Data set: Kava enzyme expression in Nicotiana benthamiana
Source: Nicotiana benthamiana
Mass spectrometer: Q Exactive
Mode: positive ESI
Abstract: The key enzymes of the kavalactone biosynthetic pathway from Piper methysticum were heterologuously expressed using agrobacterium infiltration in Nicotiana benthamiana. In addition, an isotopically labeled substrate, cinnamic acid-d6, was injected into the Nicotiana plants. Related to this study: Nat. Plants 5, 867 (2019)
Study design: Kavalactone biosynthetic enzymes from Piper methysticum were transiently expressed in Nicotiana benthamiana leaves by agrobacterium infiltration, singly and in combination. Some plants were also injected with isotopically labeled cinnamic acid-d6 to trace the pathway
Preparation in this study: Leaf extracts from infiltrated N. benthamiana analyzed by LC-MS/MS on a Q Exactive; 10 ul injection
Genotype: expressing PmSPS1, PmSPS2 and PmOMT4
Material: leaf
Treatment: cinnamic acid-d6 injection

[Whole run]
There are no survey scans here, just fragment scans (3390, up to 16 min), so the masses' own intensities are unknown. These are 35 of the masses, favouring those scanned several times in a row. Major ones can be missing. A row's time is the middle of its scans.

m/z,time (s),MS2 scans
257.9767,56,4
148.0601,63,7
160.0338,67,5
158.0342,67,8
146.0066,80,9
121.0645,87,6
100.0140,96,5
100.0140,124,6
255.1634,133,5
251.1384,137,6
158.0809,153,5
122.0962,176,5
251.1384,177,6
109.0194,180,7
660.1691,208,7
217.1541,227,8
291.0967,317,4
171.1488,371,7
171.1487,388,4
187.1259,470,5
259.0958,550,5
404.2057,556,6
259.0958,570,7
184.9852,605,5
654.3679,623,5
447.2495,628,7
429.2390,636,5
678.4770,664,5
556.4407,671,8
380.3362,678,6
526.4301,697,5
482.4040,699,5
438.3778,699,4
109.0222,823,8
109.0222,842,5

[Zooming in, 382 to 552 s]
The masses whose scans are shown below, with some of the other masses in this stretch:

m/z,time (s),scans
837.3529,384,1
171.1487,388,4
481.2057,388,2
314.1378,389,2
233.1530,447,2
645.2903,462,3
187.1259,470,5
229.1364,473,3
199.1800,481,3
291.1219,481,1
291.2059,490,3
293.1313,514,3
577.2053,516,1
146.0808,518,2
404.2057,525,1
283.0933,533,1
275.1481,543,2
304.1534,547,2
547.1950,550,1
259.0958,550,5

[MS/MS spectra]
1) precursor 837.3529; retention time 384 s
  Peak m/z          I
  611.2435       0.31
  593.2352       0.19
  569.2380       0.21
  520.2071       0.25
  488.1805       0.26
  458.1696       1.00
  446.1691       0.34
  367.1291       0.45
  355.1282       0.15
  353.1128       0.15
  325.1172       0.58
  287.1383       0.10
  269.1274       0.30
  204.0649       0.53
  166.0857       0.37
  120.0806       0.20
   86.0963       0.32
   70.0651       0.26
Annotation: Best ion formula, uncertain: C42H53N4O14+.
Peak assignments: 593.2352 = C31H35N3O9+•; 520.2071 = C28H30N3O7+; 488.1805 = C27H26N3O6+; 458.1696 = C26H24N3O5+; 446.1691 = C25H24N3O5+; 355.1282 = C19H19N2O5+; 353.1128 = C19H17N2O5+; 325.1172 = C18H17N2O4+; 287.1383 = C16H19N2O3+; 269.1274 = C16H17N2O2+; 204.0649 = C11H10NO3+; 166.0857 = C9H12NO2+; 120.0806 = C8H10N+; 86.0963 = C5H12N+; 70.0651 = C4H8N+

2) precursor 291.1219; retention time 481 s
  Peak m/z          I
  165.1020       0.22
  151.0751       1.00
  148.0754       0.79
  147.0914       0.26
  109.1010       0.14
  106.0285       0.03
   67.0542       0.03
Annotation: Low-mass fragments fit 165.1020 C9H13N2O+, 151.0751 C9H11O2+, 147.0914 C9H11N2+, 109.1010 C8H13+.

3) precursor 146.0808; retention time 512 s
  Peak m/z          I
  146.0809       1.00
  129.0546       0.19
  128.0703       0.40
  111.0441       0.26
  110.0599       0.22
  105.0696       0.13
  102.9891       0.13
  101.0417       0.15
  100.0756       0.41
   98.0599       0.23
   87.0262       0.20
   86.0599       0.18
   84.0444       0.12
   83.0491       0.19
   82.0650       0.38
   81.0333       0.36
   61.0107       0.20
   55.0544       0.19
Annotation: Ion formula C6H12NO3+; adduct and structure open.
Peak assignments: 146.0809 = precursor; 129.0546 = C6H9O3+ (loss of NH3); 128.0703 = C6H10NO2+ (loss of H2O); 111.0441 = C6H7O2+ (loss of H2O + NH3); 110.0599 = C6H8NO+ (loss of 2 H2O); 100.0756 = C5H10NO+ (loss of CH2O2); 98.0599 = C5H8NO+ (loss of CH4O2); 86.0599 = C4H8NO+ (loss of C2H4O2); 84.0444 = C4H6NO+ (loss of C2H6O2); 83.0491 = C5H7O+ (loss of CH5NO2); 82.0650 = C5H8N+ (loss of CH2O2 + H2O); 81.0333 = C5H5O+; 55.0544 = C4H7+ (loss of C2H5NO3)

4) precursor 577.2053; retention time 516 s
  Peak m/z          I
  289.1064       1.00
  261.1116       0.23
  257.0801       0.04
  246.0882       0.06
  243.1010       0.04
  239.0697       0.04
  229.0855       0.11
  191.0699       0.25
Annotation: Best ion formula, uncertain: C32H33O10+.
Peak assignments: 289.1064 = C16H17O5+; 261.1116 = C15H17O4+; 257.0801 = C15H13O4+; 243.1010 = C15H15O3+; 229.0855 = C14H13O3+; 191.0699 = C11H11O3+

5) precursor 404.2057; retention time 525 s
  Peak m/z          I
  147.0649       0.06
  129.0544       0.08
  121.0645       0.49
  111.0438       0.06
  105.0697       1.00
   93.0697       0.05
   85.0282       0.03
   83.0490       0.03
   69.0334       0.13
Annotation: Ion C22H30NO6+, likely [M+NH4]+ of C22H26O6; structure open.
Ranked candidates for C22H26O6 [M+NH4]+: Cc1ccc(C2OC3COC(c4ccc(C)cc4)OC3C(C(O)CO)O2)cc1 (0.47); Cc1ccc(C2OCC(C(O)C(O)C3COC(c4ccc(C)cc4)O3)O2)cc1 (0.09); Cc1ccccc1C1OC2COC(c3ccccc3C)OC2C(C(O)CO)O1 (0.04); Cc1ccc(C2OCC(C3OC(c4ccc(C)cc4)OC3C(O)CO)O2)cc1 (0.03); not listed (0.37)
Peak assignments: 147.0649 = C6H11O4+; 129.0544 = C6H9O3+; 121.0645 = C8H9O+; 111.0438 = C6H7O2+; 105.0697 = C8H9+; 93.0697 = C7H9+; 69.0334 = C4H5O+

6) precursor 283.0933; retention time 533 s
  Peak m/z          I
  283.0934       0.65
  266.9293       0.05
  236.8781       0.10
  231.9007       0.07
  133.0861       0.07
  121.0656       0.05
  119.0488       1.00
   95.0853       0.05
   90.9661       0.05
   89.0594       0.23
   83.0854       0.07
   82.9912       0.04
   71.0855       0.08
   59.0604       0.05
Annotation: Formula candidates: C10H20O7P+ 0.65; C15H16NaO4+ 0.12. If right, neutral C10H19O7P, [M+H]+. If C10H20O7P+: fragments: 133.0861 C6H13O3+, 121.0656 C8H9O+, 119.0488 C8H7O+, 95.0853 C7H11+, 89.0594 C4H9O2+, 83.0854 C6H11+, 71.0855 C5H11+.

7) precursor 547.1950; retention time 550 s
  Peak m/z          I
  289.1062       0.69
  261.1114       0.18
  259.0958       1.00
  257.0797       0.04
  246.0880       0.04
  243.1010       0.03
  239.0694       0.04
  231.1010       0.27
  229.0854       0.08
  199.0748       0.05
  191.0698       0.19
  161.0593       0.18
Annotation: Formula candidates: C31H31O9+ 0.86. If right, neutral C31H30O9, [M+H]+. If C31H31O9+: fragments: 289.1062 C16H17O5+, 261.1114 C15H17O4+, 259.0958 C15H15O4+, 231.1010 C14H15O3+, 229.0854 C14H13O3+, 199.0748 C13H11O2+, 191.0698 C11H11O3+, 161.0593 C10H9O2+.

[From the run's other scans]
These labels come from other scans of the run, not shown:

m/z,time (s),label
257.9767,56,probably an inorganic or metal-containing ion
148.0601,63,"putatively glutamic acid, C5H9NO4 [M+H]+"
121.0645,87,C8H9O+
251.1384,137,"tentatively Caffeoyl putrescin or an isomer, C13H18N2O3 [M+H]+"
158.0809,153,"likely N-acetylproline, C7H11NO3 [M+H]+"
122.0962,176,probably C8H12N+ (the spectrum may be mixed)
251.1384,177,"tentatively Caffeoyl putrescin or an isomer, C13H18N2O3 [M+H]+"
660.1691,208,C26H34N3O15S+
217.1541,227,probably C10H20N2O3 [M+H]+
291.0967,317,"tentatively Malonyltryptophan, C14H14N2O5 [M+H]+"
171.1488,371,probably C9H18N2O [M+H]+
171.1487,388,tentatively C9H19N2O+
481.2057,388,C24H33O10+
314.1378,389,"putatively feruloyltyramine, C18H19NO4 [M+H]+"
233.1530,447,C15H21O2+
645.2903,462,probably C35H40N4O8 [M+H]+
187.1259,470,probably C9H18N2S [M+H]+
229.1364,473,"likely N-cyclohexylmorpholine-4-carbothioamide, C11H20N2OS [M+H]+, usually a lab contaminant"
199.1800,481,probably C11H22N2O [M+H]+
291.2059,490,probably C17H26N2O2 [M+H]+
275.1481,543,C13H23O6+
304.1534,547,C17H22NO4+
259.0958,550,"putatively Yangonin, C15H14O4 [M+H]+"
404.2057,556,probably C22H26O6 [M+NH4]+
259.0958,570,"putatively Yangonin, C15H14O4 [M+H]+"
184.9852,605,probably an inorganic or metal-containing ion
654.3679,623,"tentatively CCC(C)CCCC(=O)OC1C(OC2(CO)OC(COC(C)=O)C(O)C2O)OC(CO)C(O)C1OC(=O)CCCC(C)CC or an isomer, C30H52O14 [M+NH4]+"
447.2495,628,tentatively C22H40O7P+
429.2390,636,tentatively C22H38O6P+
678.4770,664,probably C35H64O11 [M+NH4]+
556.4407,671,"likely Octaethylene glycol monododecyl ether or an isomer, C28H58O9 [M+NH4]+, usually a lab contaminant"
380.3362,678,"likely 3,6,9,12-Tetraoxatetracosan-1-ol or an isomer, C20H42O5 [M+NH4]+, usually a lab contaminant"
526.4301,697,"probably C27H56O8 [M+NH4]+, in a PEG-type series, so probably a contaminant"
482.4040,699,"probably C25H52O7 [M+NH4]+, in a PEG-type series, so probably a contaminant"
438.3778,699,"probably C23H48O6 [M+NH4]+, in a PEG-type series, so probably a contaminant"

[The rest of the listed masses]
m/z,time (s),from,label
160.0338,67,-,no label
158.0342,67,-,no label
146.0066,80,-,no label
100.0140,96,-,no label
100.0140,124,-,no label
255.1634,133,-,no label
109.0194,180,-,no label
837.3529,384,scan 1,tentatively C42H53N4O14+
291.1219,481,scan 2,no label
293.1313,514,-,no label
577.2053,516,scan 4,tentatively C32H33O10+
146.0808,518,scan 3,C6H12NO3+
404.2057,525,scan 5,probably C22H26O6 [M+NH4]+
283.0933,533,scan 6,no label
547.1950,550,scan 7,no label
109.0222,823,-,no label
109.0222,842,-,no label